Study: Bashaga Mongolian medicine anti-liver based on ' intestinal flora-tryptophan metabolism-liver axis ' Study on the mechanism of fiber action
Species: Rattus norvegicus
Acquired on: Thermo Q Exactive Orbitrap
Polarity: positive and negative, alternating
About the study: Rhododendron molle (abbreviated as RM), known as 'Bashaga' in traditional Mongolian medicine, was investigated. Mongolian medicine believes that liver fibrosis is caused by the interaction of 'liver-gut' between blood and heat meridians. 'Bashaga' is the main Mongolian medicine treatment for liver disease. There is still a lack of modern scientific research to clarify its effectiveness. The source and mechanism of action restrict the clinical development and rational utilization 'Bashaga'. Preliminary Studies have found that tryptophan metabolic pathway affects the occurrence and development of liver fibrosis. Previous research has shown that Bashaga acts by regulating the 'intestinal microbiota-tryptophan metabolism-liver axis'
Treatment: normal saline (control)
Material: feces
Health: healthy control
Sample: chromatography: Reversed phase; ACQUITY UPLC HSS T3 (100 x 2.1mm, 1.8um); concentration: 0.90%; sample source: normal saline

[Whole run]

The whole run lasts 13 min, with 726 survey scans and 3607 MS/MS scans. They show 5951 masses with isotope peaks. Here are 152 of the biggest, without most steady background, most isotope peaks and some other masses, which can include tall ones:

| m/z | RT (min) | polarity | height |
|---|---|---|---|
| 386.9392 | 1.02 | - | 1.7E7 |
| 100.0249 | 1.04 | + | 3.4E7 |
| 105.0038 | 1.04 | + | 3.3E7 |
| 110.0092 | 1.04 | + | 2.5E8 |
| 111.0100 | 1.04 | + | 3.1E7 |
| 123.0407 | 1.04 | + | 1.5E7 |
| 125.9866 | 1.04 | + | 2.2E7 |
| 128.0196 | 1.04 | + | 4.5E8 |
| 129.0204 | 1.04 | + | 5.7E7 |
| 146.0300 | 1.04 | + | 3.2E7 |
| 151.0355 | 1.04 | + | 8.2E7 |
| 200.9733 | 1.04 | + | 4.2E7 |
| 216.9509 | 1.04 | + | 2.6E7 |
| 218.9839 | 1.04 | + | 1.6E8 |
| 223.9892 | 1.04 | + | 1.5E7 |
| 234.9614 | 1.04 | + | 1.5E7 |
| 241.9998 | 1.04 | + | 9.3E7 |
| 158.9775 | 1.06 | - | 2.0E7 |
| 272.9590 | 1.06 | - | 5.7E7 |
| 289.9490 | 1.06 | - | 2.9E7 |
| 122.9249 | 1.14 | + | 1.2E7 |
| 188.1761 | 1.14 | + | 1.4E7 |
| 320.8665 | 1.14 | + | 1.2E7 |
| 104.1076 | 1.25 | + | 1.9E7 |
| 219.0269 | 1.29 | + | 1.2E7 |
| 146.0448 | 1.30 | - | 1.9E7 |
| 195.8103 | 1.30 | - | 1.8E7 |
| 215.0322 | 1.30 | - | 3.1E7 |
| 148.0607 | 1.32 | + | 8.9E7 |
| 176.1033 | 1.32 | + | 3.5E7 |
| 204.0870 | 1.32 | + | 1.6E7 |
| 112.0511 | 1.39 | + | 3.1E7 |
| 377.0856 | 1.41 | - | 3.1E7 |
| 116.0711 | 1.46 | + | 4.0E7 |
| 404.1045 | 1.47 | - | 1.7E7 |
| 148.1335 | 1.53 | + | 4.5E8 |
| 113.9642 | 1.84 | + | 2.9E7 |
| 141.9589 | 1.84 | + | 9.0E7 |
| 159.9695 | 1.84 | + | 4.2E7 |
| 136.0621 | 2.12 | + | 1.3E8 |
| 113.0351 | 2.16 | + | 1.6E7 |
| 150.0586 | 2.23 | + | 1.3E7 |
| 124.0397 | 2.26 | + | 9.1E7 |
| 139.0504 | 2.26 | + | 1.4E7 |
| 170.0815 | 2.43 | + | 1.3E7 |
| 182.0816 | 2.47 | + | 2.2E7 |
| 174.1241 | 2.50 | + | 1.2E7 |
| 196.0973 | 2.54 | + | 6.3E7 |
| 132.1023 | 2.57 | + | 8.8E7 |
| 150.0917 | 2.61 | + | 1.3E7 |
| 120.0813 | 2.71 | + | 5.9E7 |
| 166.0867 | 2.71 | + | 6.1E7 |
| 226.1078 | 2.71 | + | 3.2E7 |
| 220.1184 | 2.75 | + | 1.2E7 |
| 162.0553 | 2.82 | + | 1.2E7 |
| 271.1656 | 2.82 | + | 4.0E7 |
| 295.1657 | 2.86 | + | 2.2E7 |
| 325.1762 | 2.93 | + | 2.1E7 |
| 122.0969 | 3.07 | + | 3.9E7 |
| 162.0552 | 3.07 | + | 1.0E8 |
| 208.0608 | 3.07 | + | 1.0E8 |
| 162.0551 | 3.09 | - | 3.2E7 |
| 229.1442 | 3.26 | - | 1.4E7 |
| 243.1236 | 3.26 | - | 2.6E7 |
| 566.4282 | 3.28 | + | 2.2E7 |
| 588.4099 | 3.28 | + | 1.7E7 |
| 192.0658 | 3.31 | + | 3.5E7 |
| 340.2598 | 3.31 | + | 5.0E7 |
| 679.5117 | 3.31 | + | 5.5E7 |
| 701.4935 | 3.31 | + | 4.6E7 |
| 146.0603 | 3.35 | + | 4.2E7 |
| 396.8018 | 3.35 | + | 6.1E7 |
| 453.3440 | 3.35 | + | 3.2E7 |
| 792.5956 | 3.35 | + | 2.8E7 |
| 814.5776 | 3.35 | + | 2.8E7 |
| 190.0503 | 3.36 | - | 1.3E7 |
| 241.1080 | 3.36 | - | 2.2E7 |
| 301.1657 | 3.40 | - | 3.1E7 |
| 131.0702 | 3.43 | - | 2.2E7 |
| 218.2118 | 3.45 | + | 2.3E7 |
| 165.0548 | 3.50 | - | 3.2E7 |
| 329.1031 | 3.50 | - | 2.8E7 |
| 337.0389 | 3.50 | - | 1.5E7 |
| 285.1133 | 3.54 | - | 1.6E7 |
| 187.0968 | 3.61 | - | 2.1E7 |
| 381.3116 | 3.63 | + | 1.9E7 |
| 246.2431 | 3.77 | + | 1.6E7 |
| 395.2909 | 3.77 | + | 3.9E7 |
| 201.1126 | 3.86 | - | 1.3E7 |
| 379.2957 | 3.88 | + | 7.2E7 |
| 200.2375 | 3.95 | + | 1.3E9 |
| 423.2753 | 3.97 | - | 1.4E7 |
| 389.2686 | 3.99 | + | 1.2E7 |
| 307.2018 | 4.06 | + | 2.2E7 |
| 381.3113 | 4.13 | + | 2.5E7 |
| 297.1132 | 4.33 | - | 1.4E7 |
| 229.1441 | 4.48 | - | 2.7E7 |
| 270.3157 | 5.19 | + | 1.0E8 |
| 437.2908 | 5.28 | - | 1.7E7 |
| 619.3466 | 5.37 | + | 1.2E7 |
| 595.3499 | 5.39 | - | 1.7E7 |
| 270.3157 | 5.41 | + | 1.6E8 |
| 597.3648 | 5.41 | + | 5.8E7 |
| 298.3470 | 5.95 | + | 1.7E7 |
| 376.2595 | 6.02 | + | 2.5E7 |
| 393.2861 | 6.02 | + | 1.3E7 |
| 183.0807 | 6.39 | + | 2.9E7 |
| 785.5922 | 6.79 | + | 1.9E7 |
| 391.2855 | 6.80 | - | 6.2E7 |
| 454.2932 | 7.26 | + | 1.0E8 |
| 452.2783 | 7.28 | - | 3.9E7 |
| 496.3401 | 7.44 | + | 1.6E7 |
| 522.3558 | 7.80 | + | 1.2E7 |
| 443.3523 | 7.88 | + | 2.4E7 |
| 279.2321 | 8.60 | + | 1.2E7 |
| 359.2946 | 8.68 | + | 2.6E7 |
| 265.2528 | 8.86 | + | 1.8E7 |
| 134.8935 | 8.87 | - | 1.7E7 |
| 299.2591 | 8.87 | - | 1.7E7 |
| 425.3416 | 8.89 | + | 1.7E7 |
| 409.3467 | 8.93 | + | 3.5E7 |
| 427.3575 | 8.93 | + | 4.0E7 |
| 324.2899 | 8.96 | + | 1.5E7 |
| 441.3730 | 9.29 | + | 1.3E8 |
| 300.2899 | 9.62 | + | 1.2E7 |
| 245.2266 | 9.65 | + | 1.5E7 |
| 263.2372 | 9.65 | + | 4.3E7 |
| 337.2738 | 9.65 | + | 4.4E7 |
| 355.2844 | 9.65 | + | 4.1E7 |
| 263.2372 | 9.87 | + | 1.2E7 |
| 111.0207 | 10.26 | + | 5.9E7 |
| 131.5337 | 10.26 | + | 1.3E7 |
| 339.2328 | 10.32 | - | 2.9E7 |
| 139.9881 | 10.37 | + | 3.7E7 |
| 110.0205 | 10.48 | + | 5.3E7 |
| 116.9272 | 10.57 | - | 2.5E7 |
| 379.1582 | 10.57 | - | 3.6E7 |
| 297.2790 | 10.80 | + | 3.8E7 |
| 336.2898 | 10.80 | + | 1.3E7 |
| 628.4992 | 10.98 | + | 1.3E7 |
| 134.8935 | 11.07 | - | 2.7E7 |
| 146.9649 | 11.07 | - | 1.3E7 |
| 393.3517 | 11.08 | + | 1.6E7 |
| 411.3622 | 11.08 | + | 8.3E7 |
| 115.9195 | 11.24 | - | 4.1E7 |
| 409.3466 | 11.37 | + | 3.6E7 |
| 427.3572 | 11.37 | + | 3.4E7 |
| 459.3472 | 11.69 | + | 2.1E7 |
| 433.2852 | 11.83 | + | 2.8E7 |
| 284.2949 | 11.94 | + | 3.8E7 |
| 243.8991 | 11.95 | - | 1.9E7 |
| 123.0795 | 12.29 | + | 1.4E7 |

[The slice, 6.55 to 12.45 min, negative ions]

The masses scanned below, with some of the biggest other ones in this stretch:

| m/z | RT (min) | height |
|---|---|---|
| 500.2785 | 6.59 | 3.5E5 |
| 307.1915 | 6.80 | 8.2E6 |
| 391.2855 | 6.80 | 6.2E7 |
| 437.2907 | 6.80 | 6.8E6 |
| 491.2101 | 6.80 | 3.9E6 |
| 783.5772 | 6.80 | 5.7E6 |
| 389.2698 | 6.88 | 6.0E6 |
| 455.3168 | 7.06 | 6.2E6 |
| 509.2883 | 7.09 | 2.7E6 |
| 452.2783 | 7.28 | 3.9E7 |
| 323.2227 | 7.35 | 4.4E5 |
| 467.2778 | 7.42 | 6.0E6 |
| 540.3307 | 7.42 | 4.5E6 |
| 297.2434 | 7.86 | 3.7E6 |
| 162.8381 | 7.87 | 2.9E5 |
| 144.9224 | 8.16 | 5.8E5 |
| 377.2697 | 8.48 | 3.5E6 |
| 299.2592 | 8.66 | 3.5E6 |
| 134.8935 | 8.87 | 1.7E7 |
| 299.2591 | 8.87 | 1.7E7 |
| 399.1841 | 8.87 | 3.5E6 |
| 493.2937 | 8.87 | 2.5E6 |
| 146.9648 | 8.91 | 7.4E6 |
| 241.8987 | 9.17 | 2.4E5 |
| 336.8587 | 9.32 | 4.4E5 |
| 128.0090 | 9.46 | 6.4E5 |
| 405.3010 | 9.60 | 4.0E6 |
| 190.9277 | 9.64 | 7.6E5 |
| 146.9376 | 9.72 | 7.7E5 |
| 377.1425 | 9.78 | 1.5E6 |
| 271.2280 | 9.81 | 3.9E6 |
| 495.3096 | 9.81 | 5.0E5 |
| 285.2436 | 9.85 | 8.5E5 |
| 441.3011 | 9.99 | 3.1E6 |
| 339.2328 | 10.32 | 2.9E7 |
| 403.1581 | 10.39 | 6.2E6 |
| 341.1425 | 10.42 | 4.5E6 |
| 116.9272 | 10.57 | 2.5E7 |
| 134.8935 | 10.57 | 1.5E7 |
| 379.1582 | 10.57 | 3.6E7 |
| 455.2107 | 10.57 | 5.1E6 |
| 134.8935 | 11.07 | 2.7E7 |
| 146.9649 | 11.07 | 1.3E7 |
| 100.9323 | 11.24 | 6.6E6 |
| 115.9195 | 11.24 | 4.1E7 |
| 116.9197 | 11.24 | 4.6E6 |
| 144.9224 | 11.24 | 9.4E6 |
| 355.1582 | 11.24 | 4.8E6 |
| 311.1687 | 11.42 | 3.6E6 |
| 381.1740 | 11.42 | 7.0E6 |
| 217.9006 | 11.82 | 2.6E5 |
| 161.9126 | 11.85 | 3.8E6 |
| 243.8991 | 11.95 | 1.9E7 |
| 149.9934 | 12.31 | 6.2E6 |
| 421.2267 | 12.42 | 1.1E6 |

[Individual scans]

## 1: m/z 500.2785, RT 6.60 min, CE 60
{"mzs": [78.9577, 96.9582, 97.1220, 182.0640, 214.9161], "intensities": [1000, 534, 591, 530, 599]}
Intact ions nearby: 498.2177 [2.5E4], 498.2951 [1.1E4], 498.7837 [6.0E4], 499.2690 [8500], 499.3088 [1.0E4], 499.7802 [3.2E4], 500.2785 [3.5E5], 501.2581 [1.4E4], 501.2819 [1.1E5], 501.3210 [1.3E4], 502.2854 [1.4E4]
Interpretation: Ion formula probably C25H43NO7P-. Some main peaks are unassigned, so the spectrum may be mixed.

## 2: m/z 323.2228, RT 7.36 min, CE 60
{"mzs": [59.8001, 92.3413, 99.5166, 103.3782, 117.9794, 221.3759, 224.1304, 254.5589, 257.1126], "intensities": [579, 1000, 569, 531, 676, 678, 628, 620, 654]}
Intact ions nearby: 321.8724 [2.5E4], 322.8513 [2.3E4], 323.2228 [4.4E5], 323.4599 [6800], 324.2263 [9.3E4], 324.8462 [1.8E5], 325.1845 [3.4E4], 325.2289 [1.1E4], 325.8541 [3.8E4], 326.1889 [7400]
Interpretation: Ion formula probably C19H31O4-. Some main peaks are unassigned, so the spectrum may be mixed.

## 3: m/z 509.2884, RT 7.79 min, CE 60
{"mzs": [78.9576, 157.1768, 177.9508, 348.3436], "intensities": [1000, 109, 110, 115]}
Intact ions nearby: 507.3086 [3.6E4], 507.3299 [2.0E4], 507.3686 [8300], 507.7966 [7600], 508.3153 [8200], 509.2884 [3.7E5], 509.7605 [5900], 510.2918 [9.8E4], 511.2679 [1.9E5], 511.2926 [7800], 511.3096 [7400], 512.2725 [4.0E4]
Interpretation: Ion formula probably C24H46O9P-.

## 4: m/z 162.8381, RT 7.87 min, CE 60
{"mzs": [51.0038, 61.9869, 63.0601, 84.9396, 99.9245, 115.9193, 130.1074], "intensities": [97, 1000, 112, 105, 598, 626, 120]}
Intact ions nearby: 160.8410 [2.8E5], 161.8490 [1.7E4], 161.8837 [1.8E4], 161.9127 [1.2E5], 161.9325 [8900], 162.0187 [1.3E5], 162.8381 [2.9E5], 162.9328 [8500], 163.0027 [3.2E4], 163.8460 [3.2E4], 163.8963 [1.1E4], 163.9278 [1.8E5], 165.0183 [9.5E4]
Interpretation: Reads as inorganic or metal-containing ion. (p = 0.80)

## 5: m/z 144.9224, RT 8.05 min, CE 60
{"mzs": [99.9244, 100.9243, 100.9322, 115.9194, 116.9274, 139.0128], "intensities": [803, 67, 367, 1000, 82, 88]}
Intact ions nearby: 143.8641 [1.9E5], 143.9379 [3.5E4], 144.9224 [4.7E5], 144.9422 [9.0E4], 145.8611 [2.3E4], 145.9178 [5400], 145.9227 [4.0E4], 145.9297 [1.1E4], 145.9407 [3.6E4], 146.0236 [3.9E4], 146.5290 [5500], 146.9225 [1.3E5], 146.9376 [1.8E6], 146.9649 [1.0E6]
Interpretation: Reads as inorganic or metal-containing ion. (p = 0.80)

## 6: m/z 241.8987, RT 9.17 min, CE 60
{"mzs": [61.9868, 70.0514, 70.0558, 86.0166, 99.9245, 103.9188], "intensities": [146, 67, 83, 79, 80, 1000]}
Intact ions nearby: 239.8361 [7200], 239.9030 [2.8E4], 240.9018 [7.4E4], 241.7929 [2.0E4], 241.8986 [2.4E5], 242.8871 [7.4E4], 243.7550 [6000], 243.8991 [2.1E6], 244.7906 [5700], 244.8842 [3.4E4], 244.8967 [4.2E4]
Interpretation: Reads as inorganic or metal-containing ion. (p = 0.65)

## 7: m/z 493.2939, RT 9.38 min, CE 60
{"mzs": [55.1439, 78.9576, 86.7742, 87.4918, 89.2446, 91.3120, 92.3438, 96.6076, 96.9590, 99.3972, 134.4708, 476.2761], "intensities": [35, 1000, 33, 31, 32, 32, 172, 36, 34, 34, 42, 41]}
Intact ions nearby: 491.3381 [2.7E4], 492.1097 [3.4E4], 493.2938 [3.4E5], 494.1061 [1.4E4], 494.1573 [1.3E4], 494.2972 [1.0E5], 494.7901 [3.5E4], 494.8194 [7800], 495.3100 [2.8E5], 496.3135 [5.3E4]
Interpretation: Ion formula probably C24H46O8P-.

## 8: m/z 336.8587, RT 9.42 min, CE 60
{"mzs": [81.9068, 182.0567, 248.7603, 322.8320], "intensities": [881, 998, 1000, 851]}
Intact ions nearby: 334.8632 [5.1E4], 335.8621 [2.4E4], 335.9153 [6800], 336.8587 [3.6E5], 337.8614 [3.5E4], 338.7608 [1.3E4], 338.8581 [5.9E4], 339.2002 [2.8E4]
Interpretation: Reads as inorganic or metal-containing ion. (p = 0.65)

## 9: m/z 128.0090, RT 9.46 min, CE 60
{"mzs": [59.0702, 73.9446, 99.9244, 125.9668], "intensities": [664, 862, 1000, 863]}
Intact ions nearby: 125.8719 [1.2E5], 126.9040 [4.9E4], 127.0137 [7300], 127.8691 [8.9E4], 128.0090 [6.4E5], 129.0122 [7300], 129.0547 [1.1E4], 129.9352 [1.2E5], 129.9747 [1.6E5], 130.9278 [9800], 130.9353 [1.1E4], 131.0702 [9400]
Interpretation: Reads as inorganic or metal-containing ion. (p = 0.65)

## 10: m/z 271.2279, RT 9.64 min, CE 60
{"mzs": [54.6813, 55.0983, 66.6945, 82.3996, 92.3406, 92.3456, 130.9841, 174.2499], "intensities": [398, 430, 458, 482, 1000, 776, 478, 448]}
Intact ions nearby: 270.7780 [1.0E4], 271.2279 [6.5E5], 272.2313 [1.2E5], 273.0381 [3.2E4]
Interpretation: Ion formula probably C16H31O3-. This scan alone may not settle the call. Some main peaks are unassigned, so the spectrum may be mixed.

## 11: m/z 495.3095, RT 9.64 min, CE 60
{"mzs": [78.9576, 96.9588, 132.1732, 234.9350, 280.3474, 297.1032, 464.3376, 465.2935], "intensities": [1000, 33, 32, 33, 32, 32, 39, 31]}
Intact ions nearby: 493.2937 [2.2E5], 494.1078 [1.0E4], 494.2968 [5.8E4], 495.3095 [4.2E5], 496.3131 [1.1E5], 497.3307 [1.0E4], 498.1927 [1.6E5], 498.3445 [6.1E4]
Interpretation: Ion formula probably C24H48O8P-. This scan alone may not settle the call.

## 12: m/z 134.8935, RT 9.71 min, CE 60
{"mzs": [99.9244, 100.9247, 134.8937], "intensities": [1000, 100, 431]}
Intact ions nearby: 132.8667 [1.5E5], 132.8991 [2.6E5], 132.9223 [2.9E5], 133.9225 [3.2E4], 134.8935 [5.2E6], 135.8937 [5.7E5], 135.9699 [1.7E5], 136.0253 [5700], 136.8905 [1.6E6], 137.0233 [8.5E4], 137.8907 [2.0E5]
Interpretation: Reads as inorganic or metal-containing ion. This scan alone may not settle the call. (p = 0.78)

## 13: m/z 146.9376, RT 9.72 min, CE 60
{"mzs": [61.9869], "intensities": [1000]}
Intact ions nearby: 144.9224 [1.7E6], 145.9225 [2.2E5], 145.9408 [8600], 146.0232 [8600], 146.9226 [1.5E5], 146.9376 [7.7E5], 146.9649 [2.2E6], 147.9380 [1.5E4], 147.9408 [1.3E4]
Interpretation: Reads as inorganic or metal-containing ion. (p = 0.80) The spectrum may be mixed.

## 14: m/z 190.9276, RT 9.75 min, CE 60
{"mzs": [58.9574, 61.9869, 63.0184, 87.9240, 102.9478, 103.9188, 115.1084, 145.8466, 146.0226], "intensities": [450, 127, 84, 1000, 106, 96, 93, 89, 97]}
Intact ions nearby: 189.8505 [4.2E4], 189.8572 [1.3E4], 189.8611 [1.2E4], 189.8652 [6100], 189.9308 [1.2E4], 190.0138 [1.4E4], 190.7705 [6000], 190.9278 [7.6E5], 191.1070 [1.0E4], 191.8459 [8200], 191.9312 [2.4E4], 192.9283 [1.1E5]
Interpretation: Reads as inorganic or metal-containing ion. (p = 0.80)

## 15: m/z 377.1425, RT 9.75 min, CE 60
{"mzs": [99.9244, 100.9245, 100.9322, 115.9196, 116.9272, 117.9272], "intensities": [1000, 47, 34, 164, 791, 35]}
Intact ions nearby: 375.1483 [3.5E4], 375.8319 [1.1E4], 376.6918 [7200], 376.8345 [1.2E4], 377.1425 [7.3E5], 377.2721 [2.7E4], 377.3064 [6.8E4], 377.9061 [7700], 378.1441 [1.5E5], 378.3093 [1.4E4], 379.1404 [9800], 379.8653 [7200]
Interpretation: Reads as iron adduct ion (FeC16H32NO3Cl-). (p = 0.59)

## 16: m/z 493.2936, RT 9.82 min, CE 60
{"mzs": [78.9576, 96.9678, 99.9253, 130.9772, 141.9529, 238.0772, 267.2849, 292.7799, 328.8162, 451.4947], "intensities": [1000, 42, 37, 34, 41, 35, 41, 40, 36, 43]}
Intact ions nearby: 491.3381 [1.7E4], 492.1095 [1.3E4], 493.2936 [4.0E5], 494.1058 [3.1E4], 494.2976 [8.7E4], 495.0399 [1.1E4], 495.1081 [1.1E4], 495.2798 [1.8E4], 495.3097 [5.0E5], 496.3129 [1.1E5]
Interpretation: Ion formula probably C24H46O8P-. This scan alone may not settle the call.

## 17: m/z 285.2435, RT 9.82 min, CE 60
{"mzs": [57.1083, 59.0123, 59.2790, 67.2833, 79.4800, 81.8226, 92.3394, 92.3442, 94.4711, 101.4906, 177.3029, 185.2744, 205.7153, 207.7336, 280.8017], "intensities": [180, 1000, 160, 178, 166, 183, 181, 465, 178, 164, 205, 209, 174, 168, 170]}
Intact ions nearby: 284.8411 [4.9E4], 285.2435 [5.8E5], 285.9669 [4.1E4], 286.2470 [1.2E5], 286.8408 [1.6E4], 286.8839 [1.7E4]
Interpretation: Ion formula probably C17H33O3-. This scan alone may not settle the call. Some main peaks are unassigned, so the spectrum may be mixed.

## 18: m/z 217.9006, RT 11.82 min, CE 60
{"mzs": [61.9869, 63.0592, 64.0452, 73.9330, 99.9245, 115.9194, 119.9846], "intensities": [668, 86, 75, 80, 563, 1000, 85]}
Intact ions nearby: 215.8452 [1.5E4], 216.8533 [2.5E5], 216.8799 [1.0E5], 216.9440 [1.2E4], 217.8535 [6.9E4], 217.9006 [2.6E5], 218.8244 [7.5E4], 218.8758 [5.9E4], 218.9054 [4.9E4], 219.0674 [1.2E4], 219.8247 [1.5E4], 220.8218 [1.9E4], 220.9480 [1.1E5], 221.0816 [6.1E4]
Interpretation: Reads as inorganic or metal-containing ion. (p = 0.80)

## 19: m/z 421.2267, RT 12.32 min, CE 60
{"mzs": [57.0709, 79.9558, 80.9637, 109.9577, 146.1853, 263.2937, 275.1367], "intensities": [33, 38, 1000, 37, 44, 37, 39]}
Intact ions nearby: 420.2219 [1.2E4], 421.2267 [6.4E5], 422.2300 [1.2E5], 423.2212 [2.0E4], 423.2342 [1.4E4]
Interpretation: [M-H]- of C20H38O7S; best candidate, uncertain: Docusate, CCCCC(CC)COC(=O)CC(C(=O)OCC(CC)CCCC)S(=O)(=O)O.

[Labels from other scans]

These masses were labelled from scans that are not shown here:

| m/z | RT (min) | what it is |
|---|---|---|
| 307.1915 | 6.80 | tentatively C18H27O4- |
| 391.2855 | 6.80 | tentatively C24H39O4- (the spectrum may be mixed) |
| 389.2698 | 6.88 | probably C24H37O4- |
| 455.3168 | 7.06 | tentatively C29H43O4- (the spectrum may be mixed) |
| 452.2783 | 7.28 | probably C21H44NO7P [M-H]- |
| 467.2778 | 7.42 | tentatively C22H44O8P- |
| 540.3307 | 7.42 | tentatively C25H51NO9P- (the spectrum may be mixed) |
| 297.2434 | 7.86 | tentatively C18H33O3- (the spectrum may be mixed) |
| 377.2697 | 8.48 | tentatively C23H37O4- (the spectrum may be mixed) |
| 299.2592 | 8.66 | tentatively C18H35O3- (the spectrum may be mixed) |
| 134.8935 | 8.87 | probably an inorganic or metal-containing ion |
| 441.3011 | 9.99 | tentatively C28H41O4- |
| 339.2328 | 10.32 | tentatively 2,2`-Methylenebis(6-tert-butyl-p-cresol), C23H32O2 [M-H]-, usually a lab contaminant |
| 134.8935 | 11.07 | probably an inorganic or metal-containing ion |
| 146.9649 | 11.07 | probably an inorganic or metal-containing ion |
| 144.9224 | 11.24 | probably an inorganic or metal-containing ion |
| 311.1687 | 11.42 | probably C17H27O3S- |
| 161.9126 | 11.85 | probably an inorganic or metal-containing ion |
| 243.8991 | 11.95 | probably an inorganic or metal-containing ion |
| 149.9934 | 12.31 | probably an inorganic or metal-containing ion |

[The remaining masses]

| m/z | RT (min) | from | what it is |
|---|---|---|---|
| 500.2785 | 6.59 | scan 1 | tentatively C25H43NO7P- (the spectrum may be mixed) |
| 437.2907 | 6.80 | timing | probably [M+HCOO]- of the molecule that gives 391.2855 (tentatively C24H40O4) |
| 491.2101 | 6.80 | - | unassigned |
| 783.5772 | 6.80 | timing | probably [2M-H]- of the molecule that gives 391.2855 (tentatively C24H40O4) |
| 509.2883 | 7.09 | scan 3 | tentatively C24H46O9P- |
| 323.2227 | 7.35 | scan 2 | tentatively C19H31O4- (the spectrum may be mixed) |
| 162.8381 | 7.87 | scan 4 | probably an inorganic or metal-containing ion |
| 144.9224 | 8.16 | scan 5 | probably an inorganic or metal-containing ion |
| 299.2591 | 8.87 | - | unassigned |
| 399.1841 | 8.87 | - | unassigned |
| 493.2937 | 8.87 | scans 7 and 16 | tentatively C24H46O8P- |
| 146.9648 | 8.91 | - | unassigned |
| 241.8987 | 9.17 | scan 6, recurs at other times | probably an inorganic or metal-containing ion (perhaps background, or a peak's tail) |
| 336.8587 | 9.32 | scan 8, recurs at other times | probably an inorganic or metal-containing ion (perhaps background, or a peak's tail) |
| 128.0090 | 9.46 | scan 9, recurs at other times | probably an inorganic or metal-containing ion (perhaps background, or a peak's tail) |
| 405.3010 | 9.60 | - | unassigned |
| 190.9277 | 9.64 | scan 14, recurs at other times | probably an inorganic or metal-containing ion (perhaps background, or a peak's tail) |
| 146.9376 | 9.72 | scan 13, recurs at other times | probably an inorganic or metal-containing ion (perhaps background, or a peak's tail) |
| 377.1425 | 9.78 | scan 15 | probably an iron adduct ion |
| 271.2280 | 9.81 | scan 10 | tentatively C16H31O3- (the spectrum may be mixed) |
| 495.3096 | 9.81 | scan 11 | tentatively C24H48O8P- |
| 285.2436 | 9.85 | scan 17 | tentatively C17H33O3- (the spectrum may be mixed) |
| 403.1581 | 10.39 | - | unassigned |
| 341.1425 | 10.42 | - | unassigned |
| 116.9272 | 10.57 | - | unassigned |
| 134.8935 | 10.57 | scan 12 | probably an inorganic or metal-containing ion |
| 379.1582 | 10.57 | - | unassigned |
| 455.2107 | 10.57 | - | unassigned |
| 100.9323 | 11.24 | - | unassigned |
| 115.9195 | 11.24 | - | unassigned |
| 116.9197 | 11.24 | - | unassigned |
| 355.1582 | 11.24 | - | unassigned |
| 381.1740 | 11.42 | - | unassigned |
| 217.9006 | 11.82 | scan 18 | probably an inorganic or metal-containing ion |
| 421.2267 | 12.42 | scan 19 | tentatively Docusate, C20H38O7S [M-H]-, usually a lab contaminant |

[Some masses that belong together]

- At 6.80 min, 3 masses probably come from one molecule, C24H40O4: 391.2855 [M-H]-, 437.2907 [M+HCOO]- and 783.5772 [2M-H]-.